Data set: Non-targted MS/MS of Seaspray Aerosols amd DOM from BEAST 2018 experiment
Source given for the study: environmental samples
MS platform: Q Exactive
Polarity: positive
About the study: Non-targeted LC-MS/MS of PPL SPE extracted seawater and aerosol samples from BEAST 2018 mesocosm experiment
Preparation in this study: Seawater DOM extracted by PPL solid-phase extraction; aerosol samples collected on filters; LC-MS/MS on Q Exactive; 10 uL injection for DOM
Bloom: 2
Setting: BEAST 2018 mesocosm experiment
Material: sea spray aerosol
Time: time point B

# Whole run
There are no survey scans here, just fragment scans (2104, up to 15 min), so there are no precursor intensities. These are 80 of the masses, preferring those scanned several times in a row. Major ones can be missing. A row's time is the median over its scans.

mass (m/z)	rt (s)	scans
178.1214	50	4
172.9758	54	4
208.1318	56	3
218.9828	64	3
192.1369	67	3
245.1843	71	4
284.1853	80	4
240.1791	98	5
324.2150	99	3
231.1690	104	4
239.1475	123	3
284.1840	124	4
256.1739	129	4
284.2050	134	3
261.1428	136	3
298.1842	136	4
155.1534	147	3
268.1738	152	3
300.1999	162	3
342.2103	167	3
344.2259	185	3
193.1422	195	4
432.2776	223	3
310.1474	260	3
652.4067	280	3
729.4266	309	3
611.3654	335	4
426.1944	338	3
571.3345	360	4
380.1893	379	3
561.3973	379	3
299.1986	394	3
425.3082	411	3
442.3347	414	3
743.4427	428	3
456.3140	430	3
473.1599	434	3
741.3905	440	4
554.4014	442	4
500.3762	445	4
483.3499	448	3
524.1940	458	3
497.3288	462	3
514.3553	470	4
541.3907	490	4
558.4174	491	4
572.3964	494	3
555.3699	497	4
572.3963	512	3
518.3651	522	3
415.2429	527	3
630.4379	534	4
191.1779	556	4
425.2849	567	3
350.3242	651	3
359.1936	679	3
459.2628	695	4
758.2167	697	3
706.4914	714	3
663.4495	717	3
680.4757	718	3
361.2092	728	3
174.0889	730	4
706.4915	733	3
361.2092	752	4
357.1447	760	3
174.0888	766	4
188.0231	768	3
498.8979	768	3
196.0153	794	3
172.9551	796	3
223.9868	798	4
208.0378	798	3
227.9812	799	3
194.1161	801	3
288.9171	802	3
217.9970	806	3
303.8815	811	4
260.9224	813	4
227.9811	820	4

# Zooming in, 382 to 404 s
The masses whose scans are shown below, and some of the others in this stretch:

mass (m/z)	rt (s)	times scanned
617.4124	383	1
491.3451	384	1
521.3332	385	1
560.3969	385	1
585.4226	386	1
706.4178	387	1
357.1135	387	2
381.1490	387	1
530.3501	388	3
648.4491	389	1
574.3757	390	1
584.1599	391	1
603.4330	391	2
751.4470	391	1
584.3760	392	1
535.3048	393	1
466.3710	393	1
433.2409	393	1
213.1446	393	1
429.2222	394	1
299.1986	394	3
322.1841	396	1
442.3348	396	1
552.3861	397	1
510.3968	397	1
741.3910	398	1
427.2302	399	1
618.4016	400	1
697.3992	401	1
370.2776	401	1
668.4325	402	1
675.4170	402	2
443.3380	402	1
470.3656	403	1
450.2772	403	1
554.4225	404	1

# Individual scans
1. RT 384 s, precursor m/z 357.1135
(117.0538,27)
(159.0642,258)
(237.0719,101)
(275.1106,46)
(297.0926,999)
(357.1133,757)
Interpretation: C14H22NaO9+; most likely C14H22O9 as [M+Na]+. No structure assigned.
Possible structures for C14H22O9 [M+Na]+ (probability): [2-acetyloxy-3-(2,3-diacetyloxypropoxy)propyl] acetate, CC(=O)OCC(COCC(COC(C)=O)OC(C)=O)OC(C)=O: 0.43; CC(=O)OCC(COC(C)=O)OCC(COC(C)=O)OC(C)=O: 0.13; CC(=O)OCC(COC(C)=O)OC(COC(C)=O)COC(C)=O: 0.09; other: 0.35
Annotated peaks: m/z 159.0642 C7H11O4+; m/z 237.0719 C10H14NaO5+; m/z 275.1106 C12H19O7+; m/z 297.0926 C12H18NaO7+; m/z 357.1133 C14H22NaO9+ precursor

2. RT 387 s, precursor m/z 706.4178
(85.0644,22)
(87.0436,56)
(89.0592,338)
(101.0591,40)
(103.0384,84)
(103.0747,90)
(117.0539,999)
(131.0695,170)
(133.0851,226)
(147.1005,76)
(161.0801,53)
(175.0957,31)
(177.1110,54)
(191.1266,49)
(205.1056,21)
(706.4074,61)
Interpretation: Small ions: 161.0801 C7H13O4+, 147.1005 C7H15O3+, 133.0851 C6H13O3+, 131.0695 C6H11O3+, 117.0539 C5H9O3+, 103.0747 C5H11O2+, 103.0384 C4H7O3+, 89.0592 C4H9O2+, 87.0436 C4H7O2+. Formula candidates: C31H64NO16+, score 0.49. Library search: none.

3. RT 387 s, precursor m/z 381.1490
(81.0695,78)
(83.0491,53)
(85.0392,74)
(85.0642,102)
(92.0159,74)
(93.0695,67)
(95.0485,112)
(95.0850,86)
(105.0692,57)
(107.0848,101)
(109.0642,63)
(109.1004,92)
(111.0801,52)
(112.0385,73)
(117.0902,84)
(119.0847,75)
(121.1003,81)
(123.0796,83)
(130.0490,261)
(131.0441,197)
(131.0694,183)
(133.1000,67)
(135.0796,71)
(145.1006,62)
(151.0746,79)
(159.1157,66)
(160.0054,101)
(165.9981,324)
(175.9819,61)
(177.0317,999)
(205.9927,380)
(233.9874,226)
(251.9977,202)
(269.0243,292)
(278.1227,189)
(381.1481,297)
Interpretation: Best ion formula, uncertain: C15H29N2O5S2+.
Annotated peaks: m/z 81.0695 C6H9+; m/z 83.0491 C5H7O+; m/z 85.0392 C3H5N2O+; m/z 85.0642 C5H9O+; m/z 92.0159 C2H6NOS+; m/z 93.0695 C7H9+; m/z 95.0485 C6H7O+; m/z 95.0850 C7H11+; m/z 105.0692 C8H9+; m/z 107.0848 C8H11+; m/z 109.0642 C7H9O+; m/z 109.1004 C8H13+; m/z 111.0801 C7H11O+; m/z 112.0385 C5H6NO2+; m/z 117.0902 C6H13O2+; m/z 119.0847 C9H11+; m/z 121.1003 C9H13+; m/z 123.0796 C8H11O+; m/z 130.0490 C5H8NO3+; m/z 131.0441 C4H7N2O3+; m/z 131.0694 C6H11O3+; m/z 133.1000 C10H13+; m/z 135.0796 C9H11O+; m/z 145.1006 C11H13+; m/z 151.0746 C9H11O2+; m/z 159.1157 C12H15+; m/z 160.0054 C5H6NO3S+; m/z 165.9981 C4H8NO2S2+; m/z 175.9819 C5H6NO2S2+; m/z 205.9927 C6H8NO3S2+; m/z 251.9977 C7H10NO5S2+; m/z 269.0243 C7H13N2O5S2+; m/z 278.1227 C12H24NO2S2+; m/z 381.1481 C15H29N2O5S2+ precursor

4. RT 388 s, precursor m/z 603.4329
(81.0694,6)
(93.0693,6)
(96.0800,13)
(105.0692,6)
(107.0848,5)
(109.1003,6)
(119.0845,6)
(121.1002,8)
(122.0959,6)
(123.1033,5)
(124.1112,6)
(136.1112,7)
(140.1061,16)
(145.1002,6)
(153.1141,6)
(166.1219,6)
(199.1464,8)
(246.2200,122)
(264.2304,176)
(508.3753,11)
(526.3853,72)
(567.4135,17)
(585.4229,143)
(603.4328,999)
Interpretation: Composition C35H59N2O6+; not identified further.
Annotated peaks: m/z 96.0800 C6H10N+; m/z 121.1002 C9H13+; m/z 140.1061 C8H14NO+; m/z 199.1464 C15H19+; m/z 246.2200 C17H28N+; m/z 264.2304 C17H30NO+; m/z 508.3753 C33H50NO3+; m/z 526.3853 C33H52NO4+; m/z 585.4229 C35H57N2O5+; m/z 603.4328 C35H59N2O6+ precursor

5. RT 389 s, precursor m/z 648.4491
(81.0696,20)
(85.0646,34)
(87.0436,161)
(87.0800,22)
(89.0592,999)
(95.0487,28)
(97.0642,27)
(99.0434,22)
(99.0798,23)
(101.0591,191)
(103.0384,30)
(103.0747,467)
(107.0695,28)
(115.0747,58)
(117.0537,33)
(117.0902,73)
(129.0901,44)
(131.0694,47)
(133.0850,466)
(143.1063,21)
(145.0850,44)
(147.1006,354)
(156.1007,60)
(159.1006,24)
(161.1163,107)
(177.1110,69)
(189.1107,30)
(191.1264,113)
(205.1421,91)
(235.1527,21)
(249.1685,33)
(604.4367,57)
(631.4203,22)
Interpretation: C30H66NO13+; most likely C30H62O13 as [M+NH4]+. No structure assigned. Class: Organooxygen compounds.
Annotated peaks: m/z 87.0436 C4H7O2+; m/z 89.0592 C4H9O2+; m/z 101.0591 C5H9O2+; m/z 103.0747 C5H11O2+; m/z 115.0747 C6H11O2+; m/z 117.0902 C6H13O2+; m/z 129.0901 C7H13O2+; m/z 131.0694 C6H11O3+; m/z 133.0850 C6H13O3+; m/z 145.0850 C7H13O3+; m/z 147.1006 C7H15O3+; m/z 156.1007 C8H14NO2+; m/z 161.1163 C8H17O3+; m/z 177.1110 C8H17O4+; m/z 191.1264 C9H19O4+; m/z 205.1421 C10H21O4+

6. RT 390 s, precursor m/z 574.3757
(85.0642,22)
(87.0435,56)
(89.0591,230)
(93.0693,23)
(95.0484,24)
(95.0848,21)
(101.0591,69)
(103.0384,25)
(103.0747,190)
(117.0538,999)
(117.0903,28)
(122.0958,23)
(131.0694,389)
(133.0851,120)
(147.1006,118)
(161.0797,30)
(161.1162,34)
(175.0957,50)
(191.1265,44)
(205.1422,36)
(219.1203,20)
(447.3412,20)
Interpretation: C26H56NO12+; most likely C26H52O12 as [M+NH4]+. No structure assigned. Class: Carboxylic acids and derivatives.
Possible structures for C26H52O12 [M+NH4]+ (probability): COCCOCCOCCOCCOCCOCCOCCOCCOCCOCCC(=O)OC(C)(C)C: 0.07; CCOCCOCCOCCOCCOCCOCCOCCOCCOCCOCC(=O)OC(C)(C)C: 0.05; CCCCOCCOCCOCCOCCOCCOCCOCCOCCOCCOCCC(=O)OC: 0.04; other: 0.84
Annotated peaks: m/z 87.0435 C4H7O2+; m/z 89.0591 C4H9O2+; m/z 101.0591 C5H9O2+; m/z 103.0747 C5H11O2+; m/z 117.0538 C5H9O3+; m/z 131.0694 C6H11O3+; m/z 133.0851 C6H13O3+; m/z 147.1006 C7H15O3+; m/z 175.0957 C8H15O4+; m/z 191.1265 C9H19O4+

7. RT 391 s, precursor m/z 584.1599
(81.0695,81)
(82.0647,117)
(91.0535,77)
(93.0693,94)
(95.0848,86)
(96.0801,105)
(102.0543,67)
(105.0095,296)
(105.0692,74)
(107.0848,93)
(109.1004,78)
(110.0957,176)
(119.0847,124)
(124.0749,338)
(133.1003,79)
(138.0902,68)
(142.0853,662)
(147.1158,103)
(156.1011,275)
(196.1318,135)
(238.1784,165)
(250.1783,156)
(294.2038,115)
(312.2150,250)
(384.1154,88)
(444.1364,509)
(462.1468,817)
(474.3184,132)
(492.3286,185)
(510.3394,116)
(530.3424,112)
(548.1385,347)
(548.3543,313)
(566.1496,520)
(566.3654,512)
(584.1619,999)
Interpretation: Precursor loses H2O to 566.1496, 2 H2O to 548.1385. Small ions: 156.1011 C8H14NO2+, 147.1158 C11H15+, 142.0853 C7H12NO2+, 138.0902 C8H12NO+, 133.1003 C10H13+, 124.0749 C7H10NO+, 119.0847 C9H11+, 110.0957 C7H12N+, 109.1004 C8H13+, 107.0848 C8H11+, 105.0692 C8H9+, 102.0543 C4H8NO2+, 96.0801 C6H10N+, 95.0848 C7H11+, 93.0693 C7H9+, 91.0535 C7H7+, 82.0647 C5H8N+, 81.0695 C6H9+. Formula: undetermined. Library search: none.

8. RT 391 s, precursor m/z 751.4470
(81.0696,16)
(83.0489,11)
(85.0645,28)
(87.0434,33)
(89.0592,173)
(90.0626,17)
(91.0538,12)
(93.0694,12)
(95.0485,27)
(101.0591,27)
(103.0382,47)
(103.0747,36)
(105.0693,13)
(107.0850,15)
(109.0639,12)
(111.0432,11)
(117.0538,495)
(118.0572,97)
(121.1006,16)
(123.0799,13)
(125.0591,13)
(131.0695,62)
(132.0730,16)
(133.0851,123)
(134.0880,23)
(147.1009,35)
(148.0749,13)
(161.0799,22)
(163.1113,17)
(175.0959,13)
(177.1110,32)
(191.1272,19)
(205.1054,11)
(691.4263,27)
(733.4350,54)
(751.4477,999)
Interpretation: Precursor loses H2O to 733.4350. Small ions: 147.1009 C7H15O3+, 133.0851 C6H13O3+, 131.0695 C6H11O3+, 117.0538 C5H9O3+, 103.0747 C5H11O2+, 103.0382 C4H7O3+, 101.0591 C5H9O2+, 95.0485 C6H7O+, 89.0592 C4H9O2+, 87.0434 C4H7O2+, 85.0645 C5H9O+. Formula candidates: C43H63N2O9+, score 0.27. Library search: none.

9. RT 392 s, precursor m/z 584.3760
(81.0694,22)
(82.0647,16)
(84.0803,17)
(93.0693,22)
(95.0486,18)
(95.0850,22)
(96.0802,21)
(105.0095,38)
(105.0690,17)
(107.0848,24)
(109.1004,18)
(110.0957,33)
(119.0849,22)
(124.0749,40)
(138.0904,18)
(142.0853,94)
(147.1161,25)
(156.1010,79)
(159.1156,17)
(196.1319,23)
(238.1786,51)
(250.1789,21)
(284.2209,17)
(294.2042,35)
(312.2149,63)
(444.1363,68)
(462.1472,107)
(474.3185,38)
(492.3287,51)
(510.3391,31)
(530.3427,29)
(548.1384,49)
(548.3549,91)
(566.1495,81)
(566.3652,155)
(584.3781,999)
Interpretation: Precursor loses H2O to 566.3652, 2 H2O to 548.3549. Small ions: 159.1156 C12H15+, 156.1010 C8H14NO2+, 147.1161 C11H15+, 142.0853 C7H12NO2+, 138.0904 C8H12NO+, 124.0749 C7H10NO+, 119.0849 C9H11+, 110.0957 C7H12N+, 109.1004 C8H13+, 107.0848 C8H11+, 105.0690 C8H9+, 96.0802 C6H10N+, 95.0850 C7H11+, 95.0486 C6H7O+, 93.0693 C7H9+, 84.0803 C5H10N+, 82.0647 C5H8N+, 81.0694 C6H9+. Formula: undetermined. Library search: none.

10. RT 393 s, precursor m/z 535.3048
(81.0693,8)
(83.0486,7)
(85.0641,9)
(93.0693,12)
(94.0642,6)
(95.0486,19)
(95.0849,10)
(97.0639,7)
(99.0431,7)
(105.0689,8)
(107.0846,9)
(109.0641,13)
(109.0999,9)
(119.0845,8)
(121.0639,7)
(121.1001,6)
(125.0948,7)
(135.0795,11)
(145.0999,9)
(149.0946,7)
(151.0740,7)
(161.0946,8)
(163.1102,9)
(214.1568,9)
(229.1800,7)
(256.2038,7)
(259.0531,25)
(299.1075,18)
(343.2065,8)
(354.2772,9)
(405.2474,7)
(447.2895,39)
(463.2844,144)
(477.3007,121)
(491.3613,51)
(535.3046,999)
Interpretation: C24H48NaO11+; most likely C24H48O11 as [M+Na]+. No structure assigned. Class: Carboxylic acids and derivatives. This ion alone may not settle the call.
Annotated peaks: m/z 81.0693 C6H9+; m/z 83.0486 C5H7O+; m/z 85.0641 C5H9O+; m/z 93.0693 C7H9+; m/z 95.0486 C6H7O+; m/z 95.0849 C7H11+; m/z 97.0639 C6H9O+; m/z 99.0431 C5H7O2+; m/z 105.0689 C8H9+; m/z 107.0846 C8H11+; m/z 109.0641 C7H9O+; m/z 109.0999 C8H13+; m/z 119.0845 C9H11+; m/z 121.0639 C8H9O+; m/z 121.1001 C9H13+; m/z 125.0948 C8H13O+; m/z 135.0795 C9H11O+; m/z 145.0999 C11H13+; m/z 149.0946 C10H13O+; m/z 151.0740 C9H11O2+; m/z 161.0946 C11H13O+; m/z 163.1102 C11H15O+; m/z 343.2065 C16H32NaO6+; m/z 447.2895 C21H44NaO8+; m/z 463.2844 C21H44NaO9+; m/z 477.3007 C22H46NaO9+; m/z 535.3046 C24H48NaO11+ precursor

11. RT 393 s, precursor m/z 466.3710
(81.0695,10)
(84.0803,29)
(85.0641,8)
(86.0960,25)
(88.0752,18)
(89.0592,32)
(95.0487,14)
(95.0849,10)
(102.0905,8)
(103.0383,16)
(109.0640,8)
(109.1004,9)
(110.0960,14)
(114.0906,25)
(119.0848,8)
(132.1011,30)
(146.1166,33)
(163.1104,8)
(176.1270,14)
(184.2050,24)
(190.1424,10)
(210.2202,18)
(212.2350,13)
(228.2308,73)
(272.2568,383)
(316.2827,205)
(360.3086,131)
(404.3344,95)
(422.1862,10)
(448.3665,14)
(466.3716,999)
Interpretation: Best ion formula, uncertain: C24H52NO7+.
Possible structures for C24H51NO7 [M+H]+ (probability): CCCCCCCCCCN(CCOCCO)CCOCCOCCOCCOCCO (in silico): 0.10; other: 0.90
Annotated peaks: m/z 84.0803 C5H10N+; m/z 86.0960 C5H12N+; m/z 88.0752 C4H10NO+; m/z 103.0383 C4H7O3+; m/z 114.0906 C6H12NO+; m/z 132.1011 C6H14NO2+; m/z 146.1166 C7H16NO2+; m/z 184.2050 C12H26N+; m/z 210.2202 C14H28N+; m/z 228.2308 C14H30NO+; m/z 272.2568 C16H34NO2+; m/z 316.2827 C18H38NO3+; m/z 360.3086 C20H42NO4+; m/z 404.3344 C22H46NO5+; m/z 466.3716 C24H52NO7+ precursor

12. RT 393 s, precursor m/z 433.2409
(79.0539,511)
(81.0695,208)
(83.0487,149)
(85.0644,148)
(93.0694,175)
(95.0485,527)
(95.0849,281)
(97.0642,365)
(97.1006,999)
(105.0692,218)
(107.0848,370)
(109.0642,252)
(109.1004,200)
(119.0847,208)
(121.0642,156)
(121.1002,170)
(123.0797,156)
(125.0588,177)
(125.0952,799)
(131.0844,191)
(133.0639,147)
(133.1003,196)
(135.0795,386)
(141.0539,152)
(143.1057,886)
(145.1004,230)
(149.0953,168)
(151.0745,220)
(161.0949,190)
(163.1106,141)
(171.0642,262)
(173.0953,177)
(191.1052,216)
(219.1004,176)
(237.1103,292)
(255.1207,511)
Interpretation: Formula candidates: C21H37O9+, score 0.62. If right, neutral C21H36O9, [M+H]+. Assuming C21H37O9+: fragments: 255.1207 C13H19O5+, 237.1103 C13H17O4+, 219.1004 C13H15O3+, 191.1052 C12H15O2+, 173.0953 C12H13O+, 171.0642 C8H11O4+, 163.1106 C11H15O+, 161.0949 C11H13O+, 151.0745 C9H11O2+, 149.0953 C10H13O+, 145.1004 C11H13+, 143.1057 C8H15O2+, 141.0539 C7H9O3+, 135.0795 C9H11O+, 133.1003 C10H13+, 133.0639 C9H9O+, 131.0844 C10H11+, 125.0952 C8H13O+, 125.0588 C7H9O2+, 123.0797 C8H11O+, 121.1002 C9H13+, 121.0642 C8H9O+, 119.0847 C9H11+, 109.1004 C8H13+, 109.0642 C7H9O+, 107.0848 C8H11+, 105.0692 C8H9+, 97.1006 C7H13+, 97.0642 C6H9O+, 95.0849 C7H11+, 95.0485 C6H7O+, 93.0694 C7H9+, 85.0644 C5H9O+, 83.0487 C5H7O+, 81.0695 C6H9+, 79.0539 C6H7+. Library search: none.

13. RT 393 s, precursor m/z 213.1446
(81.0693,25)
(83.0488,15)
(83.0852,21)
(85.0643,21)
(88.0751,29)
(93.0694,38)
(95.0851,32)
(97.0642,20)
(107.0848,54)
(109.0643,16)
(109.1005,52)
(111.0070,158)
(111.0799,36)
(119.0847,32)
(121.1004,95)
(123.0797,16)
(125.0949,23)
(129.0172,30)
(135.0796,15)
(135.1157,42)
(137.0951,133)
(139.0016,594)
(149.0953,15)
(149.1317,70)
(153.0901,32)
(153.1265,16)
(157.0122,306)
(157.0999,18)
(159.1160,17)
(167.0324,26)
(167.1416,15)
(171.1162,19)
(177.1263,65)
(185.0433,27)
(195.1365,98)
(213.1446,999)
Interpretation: Small ions: 153.0901 C9H13O2+, 137.0951 C9H13O+. Formula: undetermined. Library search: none.

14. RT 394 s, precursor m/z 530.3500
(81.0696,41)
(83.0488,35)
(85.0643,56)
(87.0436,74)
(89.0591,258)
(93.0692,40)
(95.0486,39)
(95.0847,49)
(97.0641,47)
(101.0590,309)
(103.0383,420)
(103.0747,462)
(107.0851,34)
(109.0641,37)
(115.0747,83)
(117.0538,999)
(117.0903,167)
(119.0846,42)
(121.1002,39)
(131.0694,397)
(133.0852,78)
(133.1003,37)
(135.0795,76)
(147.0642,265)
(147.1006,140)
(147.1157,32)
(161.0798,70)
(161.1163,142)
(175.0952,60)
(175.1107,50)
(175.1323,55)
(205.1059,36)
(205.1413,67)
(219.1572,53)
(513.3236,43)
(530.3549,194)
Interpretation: Elutes with scan 10, and the two masses fit one molecule, C24H48O11, as [M+Na]+ there and [M+NH4]+ here. That would make the ion C24H52NO11+.
Possible structures for C24H48O11 [M+NH4]+ (probability): COCCOCCOCCOCCOCCOCCOCCOCCOCCC(=O)OC(C)(C)C: 0.09; CCCCOCCOCCOCCOCCOCCOCCOCCOCCOCCC(=O)OC: 0.05; other: 0.86
Annotated peaks: m/z 81.0696 C6H9+; m/z 85.0643 C5H9O+; m/z 87.0436 C4H7O2+; m/z 89.0591 C4H9O2+; m/z 95.0847 C7H11+; m/z 97.0641 C6H9O+; m/z 101.0590 C5H9O2+; m/z 103.0383 C4H7O3+; m/z 103.0747 C5H11O2+; m/z 115.0747 C6H11O2+; m/z 117.0538 C5H9O3+; m/z 117.0903 C6H13O2+; m/z 119.0846 C9H11+; m/z 131.0694 C6H11O3+; m/z 133.0852 C6H13O3+; m/z 135.0795 C9H11O+; m/z 147.0642 C6H11O4+; m/z 147.1006 C7H15O3+; m/z 161.0798 C7H13O4+; m/z 161.1163 C8H17O3+; m/z 175.0952 C8H15O4+; m/z 175.1107 C12H15O+; m/z 175.1323 C9H19O3+; m/z 205.1413 C10H21O4+; m/z 219.1572 C11H23O4+; m/z 513.3236 C24H49O11+; m/z 530.3549 C24H52NO11+ precursor

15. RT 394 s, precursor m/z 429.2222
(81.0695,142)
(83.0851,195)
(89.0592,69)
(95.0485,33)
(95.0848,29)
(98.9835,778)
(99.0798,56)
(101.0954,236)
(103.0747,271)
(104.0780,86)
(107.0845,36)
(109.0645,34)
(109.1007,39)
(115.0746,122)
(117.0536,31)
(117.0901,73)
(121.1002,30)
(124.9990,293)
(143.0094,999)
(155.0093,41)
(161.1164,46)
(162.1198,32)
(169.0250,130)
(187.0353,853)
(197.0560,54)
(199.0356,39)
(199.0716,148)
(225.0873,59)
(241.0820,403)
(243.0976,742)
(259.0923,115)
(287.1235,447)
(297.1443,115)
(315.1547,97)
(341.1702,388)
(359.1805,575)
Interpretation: C18H38O9P+; most likely C18H37O9P as [M+H]+. No structure assigned.
Annotated peaks: m/z 81.0695 C6H9+; m/z 83.0851 C6H11+; m/z 89.0592 C4H9O2+; m/z 98.9835 H4O4P+; m/z 99.0798 C6H11O+; m/z 101.0954 C6H13O+; m/z 103.0747 C5H11O2+; m/z 115.0746 C6H11O2+; m/z 117.0901 C6H13O2+; m/z 124.9990 C2H6O4P+; m/z 143.0094 C2H8O5P+; m/z 155.0093 C3H8O5P+; m/z 161.1164 C8H17O3+; m/z 169.0250 C4H10O5P+; m/z 187.0353 C4H12O6P+; m/z 197.0560 C6H14O5P+; m/z 199.0716 C6H16O5P+; m/z 225.0873 C8H18O5P+; m/z 241.0820 C8H18O6P+; m/z 243.0976 C8H20O6P+; m/z 259.0923 C8H20O7P+; m/z 287.1235 C10H24O7P+; m/z 297.1443 C12H26O6P+; m/z 315.1547 C12H28O7P+; m/z 341.1702 C14H30O7P+; m/z 359.1805 C14H32O8P+

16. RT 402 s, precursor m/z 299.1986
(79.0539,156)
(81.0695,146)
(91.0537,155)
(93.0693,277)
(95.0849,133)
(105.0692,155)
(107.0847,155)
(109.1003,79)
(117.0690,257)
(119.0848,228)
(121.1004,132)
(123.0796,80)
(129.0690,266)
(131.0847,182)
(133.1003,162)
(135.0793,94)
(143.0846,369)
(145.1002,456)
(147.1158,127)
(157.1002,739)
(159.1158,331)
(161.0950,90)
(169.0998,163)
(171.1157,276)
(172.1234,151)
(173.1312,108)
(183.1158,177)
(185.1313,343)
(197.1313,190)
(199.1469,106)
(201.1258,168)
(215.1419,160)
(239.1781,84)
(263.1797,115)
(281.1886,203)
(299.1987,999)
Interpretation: Composition C20H27O2+; not identified further.
Annotated peaks: m/z 79.0539 C6H7+; m/z 81.0695 C6H9+; m/z 91.0537 C7H7+; m/z 93.0693 C7H9+; m/z 95.0849 C7H11+; m/z 105.0692 C8H9+; m/z 107.0847 C8H11+; m/z 109.1003 C8H13+; m/z 117.0690 C9H9+; m/z 119.0848 C9H11+; m/z 121.1004 C9H13+; m/z 123.0796 C8H11O+; m/z 129.0690 C10H9+; m/z 131.0847 C10H11+; m/z 133.1003 C10H13+; m/z 135.0793 C9H11O+; m/z 143.0846 C11H11+; m/z 145.1002 C11H13+; m/z 147.1158 C11H15+; m/z 157.1002 C12H13+; m/z 159.1158 C12H15+; m/z 161.0950 C11H13O+; m/z 169.0998 C13H13+; m/z 171.1157 C13H15+; m/z 172.1234 C13H16+•; m/z 173.1312 C13H17+; m/z 183.1158 C14H15+; m/z 185.1313 C14H17+; m/z 197.1313 C15H17+; m/z 199.1469 C15H19+; m/z 201.1258 C14H17O+; m/z 215.1419 C15H19O+; m/z 239.1781 C18H23+; m/z 281.1886 C20H25O+; m/z 299.1987 C20H27O2+ precursor

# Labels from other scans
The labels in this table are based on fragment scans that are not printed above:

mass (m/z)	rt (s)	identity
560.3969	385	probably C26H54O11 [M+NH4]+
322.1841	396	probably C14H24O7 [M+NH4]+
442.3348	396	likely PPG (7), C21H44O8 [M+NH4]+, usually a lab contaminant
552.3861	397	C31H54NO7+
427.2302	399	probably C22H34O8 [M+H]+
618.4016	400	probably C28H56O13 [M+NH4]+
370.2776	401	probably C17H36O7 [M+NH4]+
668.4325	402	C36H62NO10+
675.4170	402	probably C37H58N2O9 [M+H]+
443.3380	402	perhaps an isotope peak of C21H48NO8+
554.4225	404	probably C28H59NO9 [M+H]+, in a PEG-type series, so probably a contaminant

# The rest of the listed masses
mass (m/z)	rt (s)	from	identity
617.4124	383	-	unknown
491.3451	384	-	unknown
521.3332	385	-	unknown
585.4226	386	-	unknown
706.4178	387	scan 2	unknown
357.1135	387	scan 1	probably C14H22O9 [M+Na]+
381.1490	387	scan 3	tentatively C15H29N2O5S2+
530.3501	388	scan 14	probably C24H48O11 [M+NH4]+
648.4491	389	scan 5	probably C30H62O13 [M+NH4]+
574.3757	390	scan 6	probably C26H52O12 [M+NH4]+
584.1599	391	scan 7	unknown
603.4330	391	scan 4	C35H59N2O6+
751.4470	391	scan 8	unknown
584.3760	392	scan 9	unknown
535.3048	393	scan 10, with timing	probably [M+Na]+ of the molecule that gives 530.3501 (C24H48O11)
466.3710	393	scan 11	tentatively C24H52NO7+, in a PEG-type series, so probably a contaminant
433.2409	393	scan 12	unknown
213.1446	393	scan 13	unknown
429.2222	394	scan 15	probably C18H37O9P [M+H]+
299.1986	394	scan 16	C20H27O2+
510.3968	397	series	likely an ethoxylated polymer, in a series with steps of C2H4O
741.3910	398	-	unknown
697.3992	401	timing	probably [M+Na]+ of the molecule that gives 675.4170 (C37H58N2O9)
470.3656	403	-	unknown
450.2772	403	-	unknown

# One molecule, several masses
- At 388 s, 2 masses probably come from one molecule, C24H48O11: 530.3501 [M+NH4]+ and 535.3048 [M+Na]+.
- At 402 s, 2 masses probably come from one molecule, C37H58N2O9: 675.4170 [M+H]+ and 697.3992 [M+Na]+.